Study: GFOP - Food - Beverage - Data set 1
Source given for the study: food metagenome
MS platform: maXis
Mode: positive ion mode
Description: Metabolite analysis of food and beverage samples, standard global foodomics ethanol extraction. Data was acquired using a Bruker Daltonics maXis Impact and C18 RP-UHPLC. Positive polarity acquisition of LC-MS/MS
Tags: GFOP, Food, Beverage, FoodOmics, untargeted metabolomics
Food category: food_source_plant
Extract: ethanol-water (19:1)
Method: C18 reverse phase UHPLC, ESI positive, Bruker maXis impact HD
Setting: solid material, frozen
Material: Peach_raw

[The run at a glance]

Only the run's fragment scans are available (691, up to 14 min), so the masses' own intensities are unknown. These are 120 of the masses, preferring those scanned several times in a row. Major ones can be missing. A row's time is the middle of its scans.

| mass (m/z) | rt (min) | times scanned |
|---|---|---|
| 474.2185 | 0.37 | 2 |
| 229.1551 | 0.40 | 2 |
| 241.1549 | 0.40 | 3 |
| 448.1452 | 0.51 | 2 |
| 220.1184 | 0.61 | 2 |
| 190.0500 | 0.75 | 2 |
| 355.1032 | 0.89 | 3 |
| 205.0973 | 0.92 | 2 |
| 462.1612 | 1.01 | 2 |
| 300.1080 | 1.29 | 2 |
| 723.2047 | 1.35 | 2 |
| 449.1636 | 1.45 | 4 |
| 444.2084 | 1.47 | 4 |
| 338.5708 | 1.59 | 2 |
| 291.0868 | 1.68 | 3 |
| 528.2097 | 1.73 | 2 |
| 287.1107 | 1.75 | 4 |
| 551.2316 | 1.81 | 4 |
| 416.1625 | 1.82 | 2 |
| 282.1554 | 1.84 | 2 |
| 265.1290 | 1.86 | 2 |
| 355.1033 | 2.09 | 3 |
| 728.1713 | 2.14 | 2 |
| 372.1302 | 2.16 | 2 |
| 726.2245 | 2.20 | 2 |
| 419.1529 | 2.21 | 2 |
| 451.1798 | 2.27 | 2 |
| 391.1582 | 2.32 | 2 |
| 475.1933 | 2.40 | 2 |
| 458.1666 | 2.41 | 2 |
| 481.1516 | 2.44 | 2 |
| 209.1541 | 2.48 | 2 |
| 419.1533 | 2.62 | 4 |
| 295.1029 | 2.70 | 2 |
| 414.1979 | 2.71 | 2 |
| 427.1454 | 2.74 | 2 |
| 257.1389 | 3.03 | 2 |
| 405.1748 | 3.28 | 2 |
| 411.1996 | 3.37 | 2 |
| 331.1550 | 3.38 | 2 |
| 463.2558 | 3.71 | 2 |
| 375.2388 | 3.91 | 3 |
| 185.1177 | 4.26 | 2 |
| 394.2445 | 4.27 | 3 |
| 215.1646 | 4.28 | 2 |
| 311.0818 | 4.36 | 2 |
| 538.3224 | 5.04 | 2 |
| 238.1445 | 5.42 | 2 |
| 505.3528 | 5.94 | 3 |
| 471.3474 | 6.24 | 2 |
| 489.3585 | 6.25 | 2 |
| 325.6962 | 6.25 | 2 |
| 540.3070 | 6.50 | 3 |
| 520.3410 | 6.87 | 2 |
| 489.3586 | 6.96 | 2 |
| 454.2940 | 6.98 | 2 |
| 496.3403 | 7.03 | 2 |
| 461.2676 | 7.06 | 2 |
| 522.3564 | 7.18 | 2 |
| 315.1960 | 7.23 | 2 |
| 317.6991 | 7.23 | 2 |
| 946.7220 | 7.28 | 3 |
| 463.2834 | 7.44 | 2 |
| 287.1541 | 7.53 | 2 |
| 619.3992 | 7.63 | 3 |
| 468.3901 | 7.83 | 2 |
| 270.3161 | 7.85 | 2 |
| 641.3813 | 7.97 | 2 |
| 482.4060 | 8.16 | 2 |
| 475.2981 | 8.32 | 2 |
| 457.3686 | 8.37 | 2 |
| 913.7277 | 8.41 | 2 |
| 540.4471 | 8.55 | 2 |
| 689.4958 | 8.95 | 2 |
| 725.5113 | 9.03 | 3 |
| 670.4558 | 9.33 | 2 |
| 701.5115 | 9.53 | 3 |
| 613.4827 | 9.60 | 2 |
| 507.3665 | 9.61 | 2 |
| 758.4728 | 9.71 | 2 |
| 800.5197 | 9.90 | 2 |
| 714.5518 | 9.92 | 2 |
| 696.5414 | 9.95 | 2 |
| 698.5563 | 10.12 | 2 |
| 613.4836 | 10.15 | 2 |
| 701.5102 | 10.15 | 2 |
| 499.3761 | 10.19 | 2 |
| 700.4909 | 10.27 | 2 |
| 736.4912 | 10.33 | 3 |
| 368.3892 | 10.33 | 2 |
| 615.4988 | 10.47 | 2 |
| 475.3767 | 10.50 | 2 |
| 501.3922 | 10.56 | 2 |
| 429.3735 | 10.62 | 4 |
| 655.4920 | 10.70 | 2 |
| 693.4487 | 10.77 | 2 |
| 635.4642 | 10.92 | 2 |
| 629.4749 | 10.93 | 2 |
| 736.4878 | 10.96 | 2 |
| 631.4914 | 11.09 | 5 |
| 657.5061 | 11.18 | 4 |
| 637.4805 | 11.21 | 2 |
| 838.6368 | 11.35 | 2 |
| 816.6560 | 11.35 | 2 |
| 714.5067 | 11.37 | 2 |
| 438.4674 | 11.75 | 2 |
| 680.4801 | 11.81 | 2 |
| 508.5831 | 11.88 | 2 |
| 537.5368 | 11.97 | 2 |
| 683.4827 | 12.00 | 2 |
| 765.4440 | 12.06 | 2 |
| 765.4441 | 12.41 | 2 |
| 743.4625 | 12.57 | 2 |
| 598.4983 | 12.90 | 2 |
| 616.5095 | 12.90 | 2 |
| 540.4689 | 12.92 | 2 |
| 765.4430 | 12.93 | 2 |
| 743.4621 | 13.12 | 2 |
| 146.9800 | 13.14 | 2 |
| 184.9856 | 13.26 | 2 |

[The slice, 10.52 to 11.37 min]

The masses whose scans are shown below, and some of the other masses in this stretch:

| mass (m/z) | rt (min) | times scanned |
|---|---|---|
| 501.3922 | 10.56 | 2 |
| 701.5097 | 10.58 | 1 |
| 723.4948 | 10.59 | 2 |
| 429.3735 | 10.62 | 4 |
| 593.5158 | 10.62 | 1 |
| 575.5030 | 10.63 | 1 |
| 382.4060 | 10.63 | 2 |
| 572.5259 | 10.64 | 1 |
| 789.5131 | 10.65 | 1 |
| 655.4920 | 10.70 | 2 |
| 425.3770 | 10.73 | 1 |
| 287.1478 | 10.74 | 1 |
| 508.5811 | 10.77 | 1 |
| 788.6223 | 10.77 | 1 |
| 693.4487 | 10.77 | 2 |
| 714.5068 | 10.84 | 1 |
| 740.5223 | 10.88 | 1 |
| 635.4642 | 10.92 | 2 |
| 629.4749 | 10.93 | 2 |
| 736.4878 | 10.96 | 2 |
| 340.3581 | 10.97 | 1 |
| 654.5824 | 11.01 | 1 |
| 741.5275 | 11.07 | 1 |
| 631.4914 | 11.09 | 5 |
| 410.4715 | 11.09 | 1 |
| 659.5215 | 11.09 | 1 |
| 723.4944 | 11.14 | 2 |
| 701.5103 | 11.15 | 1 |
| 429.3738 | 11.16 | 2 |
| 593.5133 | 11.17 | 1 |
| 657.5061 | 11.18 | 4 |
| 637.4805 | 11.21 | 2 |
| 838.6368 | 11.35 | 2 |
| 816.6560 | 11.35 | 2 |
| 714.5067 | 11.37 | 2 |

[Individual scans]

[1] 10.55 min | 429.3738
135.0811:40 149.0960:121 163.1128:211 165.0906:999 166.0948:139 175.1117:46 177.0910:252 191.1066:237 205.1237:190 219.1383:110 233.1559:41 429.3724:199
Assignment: Ion formula C29H49O2+; adduct and structure open. Estimated probability 0.96. Likely class: Prenol lipids.
Peak formulas, by exact mass: 135.0811 = C9H11O+; 149.0960 = C10H13O+; 165.0906 = C10H13O2+; 175.1117 = C12H15O+; 177.0910 = C11H13O2+; 191.1066 = C12H15O2+; 219.1383 = C14H19O2+; 429.3724 = C29H49O2+ precursor

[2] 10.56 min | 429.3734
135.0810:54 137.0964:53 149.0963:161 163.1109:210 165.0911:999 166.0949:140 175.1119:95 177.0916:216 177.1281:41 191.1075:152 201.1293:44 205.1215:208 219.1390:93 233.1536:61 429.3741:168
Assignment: Likely formula C29H48O2 ([M+H]+, ion C29H49O2+). Estimated probability 0.72. Likely class: Prenol lipids.
Peak formulas, by exact mass: 135.0810 = C9H11O+; 137.0964 = C9H13O+; 149.0963 = C10H13O+; 163.1109 = C11H15O+; 165.0911 = C10H13O2+; 175.1119 = C12H15O+; 177.0916 = C11H13O2+; 177.1281 = C12H17O+; 191.1075 = C12H15O2+; 205.1215 = C13H17O2+; 233.1536 = C15H21O2+; 429.3741 = C29H49O2+ precursor

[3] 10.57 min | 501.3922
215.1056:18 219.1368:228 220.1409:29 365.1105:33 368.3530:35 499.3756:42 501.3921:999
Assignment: Likely formula C30H54O4 ([M+Na]+, ion C30H54NaO4+). Estimated probability 0.75.
Possible structures for C30H54O4 [M+Na]+ (probability): CCCCCCCCC=CCCCCCCCC(=O)OC(CCCCCC)CC1CCC(=O)O1 (in silico) 9%; CCCCCCCCC=CCCCCCCCC(=O)OC(CCCCC)CCC1CCC(=O)O1 (in silico) 3%; none of these 88%
Peak formulas, by exact mass: 219.1368 = C14H19O2+; 501.3921 = C30H54NaO4+ precursor

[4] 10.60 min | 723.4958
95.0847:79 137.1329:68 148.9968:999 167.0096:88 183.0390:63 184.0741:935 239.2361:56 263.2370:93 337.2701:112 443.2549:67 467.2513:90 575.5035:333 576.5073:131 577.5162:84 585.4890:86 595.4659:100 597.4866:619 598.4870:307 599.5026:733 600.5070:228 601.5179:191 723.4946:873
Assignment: Low-mass fragments fit 137.1329 C10H17+, 95.0847 C7H11+.

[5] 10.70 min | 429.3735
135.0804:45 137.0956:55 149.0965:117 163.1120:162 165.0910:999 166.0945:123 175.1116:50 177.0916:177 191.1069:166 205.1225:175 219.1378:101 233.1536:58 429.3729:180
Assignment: Likely formula C29H48O2 ([M+H]+, ion C29H49O2+). Estimated probability 0.73. Likely class: Prenol lipids.
Peak formulas, by exact mass: 135.0804 = C9H11O+; 137.0956 = C9H13O+; 149.0965 = C10H13O+; 163.1120 = C11H15O+; 165.0910 = C10H13O2+; 175.1116 = C12H15O+; 177.0916 = C11H13O2+; 191.1069 = C12H15O2+; 205.1225 = C13H17O2+; 219.1378 = C14H19O2+; 233.1536 = C15H21O2+; 429.3729 = C29H49O2+ precursor

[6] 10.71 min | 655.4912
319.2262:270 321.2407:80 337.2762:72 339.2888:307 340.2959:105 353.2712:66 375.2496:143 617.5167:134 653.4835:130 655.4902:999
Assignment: Tentative composition C39H68NaO6+.
Peak formulas, by exact mass: 319.2262 = C20H31O3+; 321.2407 = C18H34NaO3+; 339.2888 = C21H39O3+; 375.2496 = C21H36NaO4+

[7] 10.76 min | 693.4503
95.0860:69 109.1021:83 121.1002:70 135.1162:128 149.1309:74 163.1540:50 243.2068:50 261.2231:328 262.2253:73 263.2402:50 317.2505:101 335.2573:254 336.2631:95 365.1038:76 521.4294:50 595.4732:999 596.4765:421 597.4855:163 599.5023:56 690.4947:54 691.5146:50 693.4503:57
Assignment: Tentative composition C37H67NaO8P+. This ion alone may not settle the call.

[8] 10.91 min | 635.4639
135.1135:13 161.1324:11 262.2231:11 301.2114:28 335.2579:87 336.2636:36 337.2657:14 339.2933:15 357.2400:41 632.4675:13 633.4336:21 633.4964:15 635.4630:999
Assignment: Tentative composition C39H64NaO5+.
Peak formulas, by exact mass: 161.1324 = C12H17+; 335.2579 = C21H35O3+; 357.2400 = C21H34NaO3+; 635.4630 = C39H64NaO5+ precursor

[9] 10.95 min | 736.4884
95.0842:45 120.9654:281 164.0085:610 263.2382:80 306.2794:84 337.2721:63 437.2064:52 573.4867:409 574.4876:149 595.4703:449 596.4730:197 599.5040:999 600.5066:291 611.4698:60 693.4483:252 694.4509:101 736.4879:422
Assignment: Likely formula C39H72NO8P ([M+Na]+, ion C39H72NNaO8P+). Estimated probability 0.96. Likely class: Glycerophospholipids.
Peak formulas, by exact mass: 164.0085 = C2H8NNaO4P+; 263.2382 = C18H31O+; 306.2794 = C20H36NO+; 437.2064 = C21H35NaO6P+; 693.4483 = C37H67NaO8P+ loss of C2H5N; 736.4879 = C39H72NNaO8P+ precursor

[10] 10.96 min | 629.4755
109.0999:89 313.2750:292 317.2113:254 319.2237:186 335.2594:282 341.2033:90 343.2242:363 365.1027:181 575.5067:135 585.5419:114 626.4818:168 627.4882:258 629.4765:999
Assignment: Tentative composition C37H66NaO6+.
Peak formulas, by exact mass: 313.2750 = C19H37O3+; 317.2113 = C20H29O3+; 319.2237 = C18H32NaO3+; 335.2594 = C21H35O3+; 343.2242 = C20H32NaO3+; 629.4765 = C37H66NaO6+ precursor

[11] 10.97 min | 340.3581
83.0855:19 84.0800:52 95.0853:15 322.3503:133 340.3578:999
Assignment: Ion formula C22H46NO+; adduct and structure open.

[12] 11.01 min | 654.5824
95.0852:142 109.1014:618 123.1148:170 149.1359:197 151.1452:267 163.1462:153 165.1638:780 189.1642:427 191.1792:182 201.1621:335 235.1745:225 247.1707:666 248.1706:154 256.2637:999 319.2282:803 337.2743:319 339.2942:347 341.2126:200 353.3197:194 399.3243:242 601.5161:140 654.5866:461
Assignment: Low-mass fragments fit 165.1638 C12H21+, 109.1014 C8H13+, 95.0852 C7H11+.

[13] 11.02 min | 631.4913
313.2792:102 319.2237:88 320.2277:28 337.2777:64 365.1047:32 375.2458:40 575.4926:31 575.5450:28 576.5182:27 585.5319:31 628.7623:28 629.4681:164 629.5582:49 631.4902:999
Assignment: Tentative composition C37H68NaO6+. A better scan would help confirm this.

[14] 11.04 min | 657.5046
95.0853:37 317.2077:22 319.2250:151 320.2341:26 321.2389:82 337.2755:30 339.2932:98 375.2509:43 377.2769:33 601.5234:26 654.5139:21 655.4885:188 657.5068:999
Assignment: Ion formula C39H70NaO6+; adduct and structure open.

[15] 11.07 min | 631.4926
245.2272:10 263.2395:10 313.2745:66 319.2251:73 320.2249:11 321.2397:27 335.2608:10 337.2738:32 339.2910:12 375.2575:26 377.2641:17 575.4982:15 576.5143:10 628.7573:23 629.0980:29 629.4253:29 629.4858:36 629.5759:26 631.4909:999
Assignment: Tentative composition C37H68NaO6+.
Peak formulas, by exact mass: 245.2272 = C18H29+; 313.2745 = C19H37O3+; 321.2397 = C18H34NaO3+; 337.2738 = C21H37O3+; 339.2910 = C21H39O3+; 575.4982 = C35H68NaO4+ loss of C2O2; 631.4909 = C37H68NaO6+ precursor

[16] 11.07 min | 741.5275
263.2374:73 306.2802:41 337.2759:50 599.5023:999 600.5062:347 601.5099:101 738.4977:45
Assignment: Ion formula C41H75NO8P+; adduct and structure open. Estimated probability 0.98. Likely class: Glycerophospholipids. What was isolated is the M+1 isotope of that ion.

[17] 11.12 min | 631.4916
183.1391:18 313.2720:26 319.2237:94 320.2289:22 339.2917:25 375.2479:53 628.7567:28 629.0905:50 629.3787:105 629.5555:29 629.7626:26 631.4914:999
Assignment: Ion formula C37H68NaO6+; adduct and structure open.

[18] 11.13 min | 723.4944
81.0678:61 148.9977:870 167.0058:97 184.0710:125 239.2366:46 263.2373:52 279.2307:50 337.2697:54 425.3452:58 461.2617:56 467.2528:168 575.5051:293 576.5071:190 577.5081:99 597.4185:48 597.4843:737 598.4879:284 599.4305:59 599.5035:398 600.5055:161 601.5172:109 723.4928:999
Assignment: [M+Na]+ of C39H73O8P; probably 1-palmitoyl-2-linoleoyl-glycero-3-phosphoethanol, CCCCCC=CCC=CCCCCCCCC(=O)OC(COC(=O)CCCCCCCCCCCCCCC)COP(=O)(O)OCC or a near isomer. A better scan would help confirm this. Estimated probability 0.70.
Possible structures for C39H73O8P [M+Na]+ (probability): 1-palmitoyl-2-linoleoyl-glycero-3-phosphoethanol, CCCCCC=CCC=CCCCCCCCC(=O)OC(COC(=O)CCCCCCCCCCCCCCC)COP(=O)(O)OCC 9%; CCCCC=CCC=CCCCCCCCC(=O)OC(COC(=O)CCCCCCCCCCCCCCCC)COP(=O)(O)OCC 7%; CCCCCC=CCC=CCCCCCCCC(=O)OC(COC(=O)C(C)CCCCCCCCCCCCC)COP(=O)(O)OCC 6%; CCCC=CCC=CCCCCCCCC(=O)OC(COC(=O)CCCCCCCCCCCCCCCCC)COP(=O)(O)OCC 5%; CCCCCC=CCC=CCCCCCCCCCC(=O)OC(COC(=O)CCCCCCCCCCCCC)COP(=O)(O)OCC 4%; none of these 69%
Peak formulas, by exact mass: 148.9977 = C2H7NaO4P+; 239.2366 = C16H31O+; 263.2373 = C18H31O+; 337.2697 = C19H38NaO3+; 461.2617 = C21H43NaO7P+; 467.2528 = C23H41NaO6P+; 575.5051 = C37H67O4+; 599.5035 = C37H68NaO4+; 601.5172 = C37H70NaO4+; 723.4928 = C39H73NaO8P+ precursor

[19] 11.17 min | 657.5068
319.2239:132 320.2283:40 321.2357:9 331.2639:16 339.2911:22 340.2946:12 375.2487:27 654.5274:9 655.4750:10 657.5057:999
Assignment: Likely formula C39H70O6 ([M+Na]+, ion C39H70NaO6+). A better scan would help confirm this. Estimated probability 0.84.
Peak formulas, by exact mass: 319.2239 = C18H32NaO3+; 331.2639 = C22H35O2+; 375.2487 = C21H36NaO4+; 657.5057 = C39H70NaO6+ precursor

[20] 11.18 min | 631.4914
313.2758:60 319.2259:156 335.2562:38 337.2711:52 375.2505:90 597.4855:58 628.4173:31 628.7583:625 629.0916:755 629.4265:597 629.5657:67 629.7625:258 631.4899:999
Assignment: Tentative composition C37H68NaO6+. Some main peaks are unassigned, so the spectrum may be mixed.

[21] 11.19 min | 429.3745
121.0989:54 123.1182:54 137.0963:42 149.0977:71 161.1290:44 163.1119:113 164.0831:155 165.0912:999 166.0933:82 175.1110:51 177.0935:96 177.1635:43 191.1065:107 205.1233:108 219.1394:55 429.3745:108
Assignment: Likely formula C29H48O2 ([M+H]+, ion C29H49O2+). Estimated probability 0.79. Likely class: Prenol lipids. A better scan would help confirm this.
Possible structures for C29H48O2 [M+H]+ (probability): Cc1c(C)c2c(c(C)c1O)CCC(C)(C=CCC(C)CCCC(C)CCCC(C)C)O2 17%; Cc1c(C)c2c(c(C)c1O)CCC(C)(CCCC(C)CCCC(C)CCC1CC1C)O2 5%; C=C(C)C(CCC(C)CCCC(C)C)CCC1(C)CCc2c(C)c(O)c(C)c(C)c2O1 4%; CCCCCCCCCCCCCC=CCC1(C)CCc2c(C)c(O)c(C)c(C)c2O1 3%; none of these 71%
Peak formulas, by exact mass: 137.0963 = C9H13O+; 163.1119 = C11H15O+; 164.0831 = C10H12O2+•; 165.0912 = C10H13O2+; 175.1110 = C12H15O+; 177.1635 = C13H21+; 191.1065 = C12H15O2+; 429.3745 = C29H49O2+ precursor

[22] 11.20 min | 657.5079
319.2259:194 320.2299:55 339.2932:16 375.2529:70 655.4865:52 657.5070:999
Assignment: Tentative composition C39H70NaO6+.
Peak formulas, by exact mass: 375.2529 = C23H35O4+; 657.5070 = C39H70NaO6+ precursor

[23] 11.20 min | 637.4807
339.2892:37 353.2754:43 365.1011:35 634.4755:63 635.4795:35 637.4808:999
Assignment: Tentative composition C39H66NaO5+. A better scan would help confirm this.

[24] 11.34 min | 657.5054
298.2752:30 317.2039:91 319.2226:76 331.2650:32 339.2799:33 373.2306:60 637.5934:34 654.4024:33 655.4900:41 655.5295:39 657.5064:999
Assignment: Ion formula C39H70NaO6+; adduct and structure open. A better scan would help confirm this.

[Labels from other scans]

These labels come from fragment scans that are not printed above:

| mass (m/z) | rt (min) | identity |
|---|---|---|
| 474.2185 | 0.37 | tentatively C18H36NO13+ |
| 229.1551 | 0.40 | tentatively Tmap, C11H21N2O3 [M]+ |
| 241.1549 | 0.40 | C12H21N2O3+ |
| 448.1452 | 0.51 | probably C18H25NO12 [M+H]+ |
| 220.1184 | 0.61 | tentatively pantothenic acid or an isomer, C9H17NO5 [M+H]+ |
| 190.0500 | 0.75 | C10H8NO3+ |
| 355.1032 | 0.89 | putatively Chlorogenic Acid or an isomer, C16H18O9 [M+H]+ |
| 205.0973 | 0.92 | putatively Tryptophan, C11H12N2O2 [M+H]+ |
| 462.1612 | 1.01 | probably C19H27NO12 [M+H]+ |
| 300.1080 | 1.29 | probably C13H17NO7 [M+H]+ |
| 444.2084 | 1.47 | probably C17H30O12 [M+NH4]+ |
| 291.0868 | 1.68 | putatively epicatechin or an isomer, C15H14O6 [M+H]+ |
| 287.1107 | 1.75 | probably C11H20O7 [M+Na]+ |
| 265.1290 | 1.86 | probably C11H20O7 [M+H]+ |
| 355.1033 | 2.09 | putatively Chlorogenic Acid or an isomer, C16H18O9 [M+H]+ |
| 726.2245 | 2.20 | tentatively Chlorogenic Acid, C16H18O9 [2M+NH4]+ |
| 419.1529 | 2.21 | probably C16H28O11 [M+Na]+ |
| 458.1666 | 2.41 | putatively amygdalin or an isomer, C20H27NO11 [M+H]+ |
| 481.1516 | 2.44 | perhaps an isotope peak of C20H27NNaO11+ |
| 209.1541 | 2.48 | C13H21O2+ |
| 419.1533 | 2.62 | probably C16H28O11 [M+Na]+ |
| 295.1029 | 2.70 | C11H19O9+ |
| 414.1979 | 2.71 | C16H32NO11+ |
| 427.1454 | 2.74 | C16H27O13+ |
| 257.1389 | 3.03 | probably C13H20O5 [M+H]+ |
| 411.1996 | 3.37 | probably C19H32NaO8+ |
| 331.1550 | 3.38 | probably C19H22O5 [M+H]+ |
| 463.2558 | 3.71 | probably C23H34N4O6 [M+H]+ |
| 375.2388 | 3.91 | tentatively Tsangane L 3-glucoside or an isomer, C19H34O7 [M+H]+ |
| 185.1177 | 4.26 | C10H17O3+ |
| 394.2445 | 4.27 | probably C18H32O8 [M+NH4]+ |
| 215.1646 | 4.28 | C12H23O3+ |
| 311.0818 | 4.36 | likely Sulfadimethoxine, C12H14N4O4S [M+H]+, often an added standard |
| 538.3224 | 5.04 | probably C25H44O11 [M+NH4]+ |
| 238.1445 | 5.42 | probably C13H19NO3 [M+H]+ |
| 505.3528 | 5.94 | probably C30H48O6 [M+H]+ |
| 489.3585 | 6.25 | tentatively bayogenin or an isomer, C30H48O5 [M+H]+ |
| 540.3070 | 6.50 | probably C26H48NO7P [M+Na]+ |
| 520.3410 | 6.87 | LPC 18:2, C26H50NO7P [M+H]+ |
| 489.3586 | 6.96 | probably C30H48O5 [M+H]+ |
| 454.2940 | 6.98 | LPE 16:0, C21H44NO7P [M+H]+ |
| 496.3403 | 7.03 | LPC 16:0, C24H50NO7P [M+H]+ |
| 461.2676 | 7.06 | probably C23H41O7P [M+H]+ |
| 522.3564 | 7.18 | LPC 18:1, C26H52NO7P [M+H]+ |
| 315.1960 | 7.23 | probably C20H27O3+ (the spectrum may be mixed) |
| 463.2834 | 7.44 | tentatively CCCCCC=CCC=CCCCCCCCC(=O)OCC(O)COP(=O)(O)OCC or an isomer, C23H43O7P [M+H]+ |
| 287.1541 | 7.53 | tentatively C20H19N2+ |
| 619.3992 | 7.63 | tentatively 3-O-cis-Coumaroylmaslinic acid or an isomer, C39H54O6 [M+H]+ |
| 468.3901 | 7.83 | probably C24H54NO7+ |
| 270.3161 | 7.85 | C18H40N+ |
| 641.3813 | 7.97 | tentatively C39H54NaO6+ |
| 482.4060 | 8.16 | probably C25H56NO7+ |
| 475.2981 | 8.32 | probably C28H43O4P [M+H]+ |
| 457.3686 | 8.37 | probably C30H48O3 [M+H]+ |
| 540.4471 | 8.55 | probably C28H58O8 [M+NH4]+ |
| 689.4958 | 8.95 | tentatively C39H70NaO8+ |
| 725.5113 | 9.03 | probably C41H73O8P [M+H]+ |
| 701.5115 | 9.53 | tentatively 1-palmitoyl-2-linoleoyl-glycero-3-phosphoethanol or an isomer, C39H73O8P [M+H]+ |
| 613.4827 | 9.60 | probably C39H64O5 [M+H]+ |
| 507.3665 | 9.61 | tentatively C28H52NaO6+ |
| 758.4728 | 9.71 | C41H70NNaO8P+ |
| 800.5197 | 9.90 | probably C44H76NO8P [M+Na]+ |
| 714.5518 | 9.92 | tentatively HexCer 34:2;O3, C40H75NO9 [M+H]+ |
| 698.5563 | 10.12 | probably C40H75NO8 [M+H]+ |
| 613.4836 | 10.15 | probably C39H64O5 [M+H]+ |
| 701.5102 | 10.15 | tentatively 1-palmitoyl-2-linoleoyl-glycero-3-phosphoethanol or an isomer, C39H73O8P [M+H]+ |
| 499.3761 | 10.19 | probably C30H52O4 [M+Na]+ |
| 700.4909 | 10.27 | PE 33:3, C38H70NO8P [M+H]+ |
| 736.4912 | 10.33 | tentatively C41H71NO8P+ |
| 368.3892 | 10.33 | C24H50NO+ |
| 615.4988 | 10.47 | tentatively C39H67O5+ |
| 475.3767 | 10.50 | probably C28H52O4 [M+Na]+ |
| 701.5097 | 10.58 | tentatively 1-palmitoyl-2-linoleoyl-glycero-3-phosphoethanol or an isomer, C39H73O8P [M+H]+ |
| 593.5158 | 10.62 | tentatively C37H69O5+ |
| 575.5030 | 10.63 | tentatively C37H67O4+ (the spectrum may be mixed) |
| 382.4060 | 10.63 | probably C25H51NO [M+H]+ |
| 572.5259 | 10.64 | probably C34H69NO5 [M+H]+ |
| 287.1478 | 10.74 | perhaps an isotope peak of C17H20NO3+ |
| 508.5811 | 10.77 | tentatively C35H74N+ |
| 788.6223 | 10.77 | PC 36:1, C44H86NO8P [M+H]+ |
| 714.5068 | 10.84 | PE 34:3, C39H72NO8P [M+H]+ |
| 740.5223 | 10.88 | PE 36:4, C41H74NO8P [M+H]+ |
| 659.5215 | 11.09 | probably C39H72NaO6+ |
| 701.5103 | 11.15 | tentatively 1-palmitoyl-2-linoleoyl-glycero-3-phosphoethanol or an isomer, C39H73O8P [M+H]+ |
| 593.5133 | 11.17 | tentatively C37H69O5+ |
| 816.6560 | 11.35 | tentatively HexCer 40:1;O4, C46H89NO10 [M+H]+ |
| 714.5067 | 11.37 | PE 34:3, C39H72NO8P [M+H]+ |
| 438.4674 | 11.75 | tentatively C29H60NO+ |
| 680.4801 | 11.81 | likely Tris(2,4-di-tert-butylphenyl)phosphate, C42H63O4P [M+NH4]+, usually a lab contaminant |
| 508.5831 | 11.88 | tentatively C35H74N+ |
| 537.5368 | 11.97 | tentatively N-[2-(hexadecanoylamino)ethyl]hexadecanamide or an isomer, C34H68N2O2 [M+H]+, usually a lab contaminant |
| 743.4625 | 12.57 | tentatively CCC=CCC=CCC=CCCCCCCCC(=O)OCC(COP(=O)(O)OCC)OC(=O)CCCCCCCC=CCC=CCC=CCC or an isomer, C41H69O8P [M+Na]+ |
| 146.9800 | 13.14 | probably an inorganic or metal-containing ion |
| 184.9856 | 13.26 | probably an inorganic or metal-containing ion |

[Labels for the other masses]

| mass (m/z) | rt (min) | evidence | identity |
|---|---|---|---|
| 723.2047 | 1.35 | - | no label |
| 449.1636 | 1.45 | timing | probably [M+Na]+ of the molecule that gives 444.2084 (C17H30O12) |
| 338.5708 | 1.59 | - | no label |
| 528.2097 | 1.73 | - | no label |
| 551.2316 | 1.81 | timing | probably [2M+Na]+ of the molecule that gives 265.1290 (C11H20O7) |
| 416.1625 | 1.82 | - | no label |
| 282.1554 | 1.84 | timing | probably [M+NH4]+ of the molecule that gives 265.1290 (C11H20O7) |
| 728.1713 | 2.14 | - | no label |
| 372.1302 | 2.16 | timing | probably [M+NH4]+ of the molecule that gives 355.1033 (putatively Chlorogenic Acid or an isomer) |
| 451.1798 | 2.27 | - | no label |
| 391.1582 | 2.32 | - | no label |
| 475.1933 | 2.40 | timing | probably [M+NH4]+ of the molecule that gives 458.1666 (putatively amygdalin or an isomer) |
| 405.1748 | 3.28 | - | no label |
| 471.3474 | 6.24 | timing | probably [M+H-H2O]+ of the molecule that gives 489.3585 (tentatively bayogenin or an isomer) |
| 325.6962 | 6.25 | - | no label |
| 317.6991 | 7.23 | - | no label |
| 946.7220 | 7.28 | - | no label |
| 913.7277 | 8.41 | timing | probably [2M+H]+ of the molecule that gives 457.3686 (C30H48O3) |
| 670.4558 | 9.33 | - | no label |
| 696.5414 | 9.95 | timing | probably [M+H-H2O]+ of the molecule that gives 714.5518 (tentatively HexCer 34:2;O3) |
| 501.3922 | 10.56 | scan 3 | probably C30H54O4 [M+Na]+ |
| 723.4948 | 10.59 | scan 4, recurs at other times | no label (perhaps background, or a peak's tail) |
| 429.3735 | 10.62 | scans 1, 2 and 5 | probably C29H48O2 [M+H]+ |
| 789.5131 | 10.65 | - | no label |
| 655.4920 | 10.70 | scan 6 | tentatively C39H68NaO6+ |
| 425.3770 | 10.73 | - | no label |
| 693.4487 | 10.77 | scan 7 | tentatively C37H67NaO8P+ |
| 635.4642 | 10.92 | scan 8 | tentatively C39H64NaO5+ |
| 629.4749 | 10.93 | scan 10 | tentatively C37H66NaO6+ |
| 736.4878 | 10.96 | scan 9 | probably C39H72NO8P [M+Na]+ |
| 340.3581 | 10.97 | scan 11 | probably C22H46NO+ |
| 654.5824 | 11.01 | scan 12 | no label |
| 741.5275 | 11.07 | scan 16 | perhaps an isotope peak of C41H75NO8P+ |
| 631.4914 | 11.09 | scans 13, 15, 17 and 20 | tentatively C37H68NaO6+ |
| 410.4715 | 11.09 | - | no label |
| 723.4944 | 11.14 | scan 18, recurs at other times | likely 1-palmitoyl-2-linoleoyl-glycero-3-phosphoethanol or an isomer, C39H73O8P [M+Na]+ (perhaps background, or a peak's tail) |
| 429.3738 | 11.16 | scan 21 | probably C29H48O2 [M+H]+ |
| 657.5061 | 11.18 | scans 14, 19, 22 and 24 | probably C39H70O6 [M+Na]+ |
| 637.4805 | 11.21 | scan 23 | tentatively C39H66NaO5+ |
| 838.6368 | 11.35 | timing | probably [M+Na]+ of the molecule that gives 816.6560 (tentatively HexCer 40:1;O4) |
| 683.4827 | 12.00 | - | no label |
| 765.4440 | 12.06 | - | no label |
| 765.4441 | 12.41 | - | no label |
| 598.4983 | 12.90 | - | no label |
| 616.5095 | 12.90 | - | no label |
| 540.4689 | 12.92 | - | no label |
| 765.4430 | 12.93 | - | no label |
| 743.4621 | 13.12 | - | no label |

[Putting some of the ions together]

- At 1.47 min, 2 masses probably come from one molecule, C17H30O12: 444.2084 [M+NH4]+ and 449.1636 [M+Na]+.
- At 1.86 min, 3 masses probably come from one molecule, C11H20O7: 265.1290 [M+H]+, 282.1554 [M+NH4]+ and 551.2316 [2M+Na]+.
- At 2.09 min, 2 masses probably come from one molecule, putatively Chlorogenic Acid or an isomer (C16H18O9): 355.1033 [M+H]+ and 372.1302 [M+NH4]+.
- At 2.41 min, 2 masses probably come from one molecule, putatively amygdalin or an isomer (C20H27NO11): 458.1666 [M+H]+ and 475.1933 [M+NH4]+.
- At 6.25 min, 2 masses probably come from one molecule, tentatively bayogenin or an isomer (C30H48O5): 489.3585 [M+H]+ and 471.3474 [M+H-H2O]+.
- At 8.37 min, 2 masses probably come from one molecule, C30H48O3: 457.3686 [M+H]+ and 913.7277 [2M+H]+.
- At 9.92 min, 2 masses probably come from one molecule, tentatively HexCer 34:2;O3 (C40H75NO9): 714.5518 [M+H]+ and 696.5414 [M+H-H2O]+.
- At 11.35 min, 2 masses probably come from one molecule, tentatively HexCer 40:1;O4 (C46H89NO10): 816.6560 [M+H]+ and 838.6368 [M+Na]+.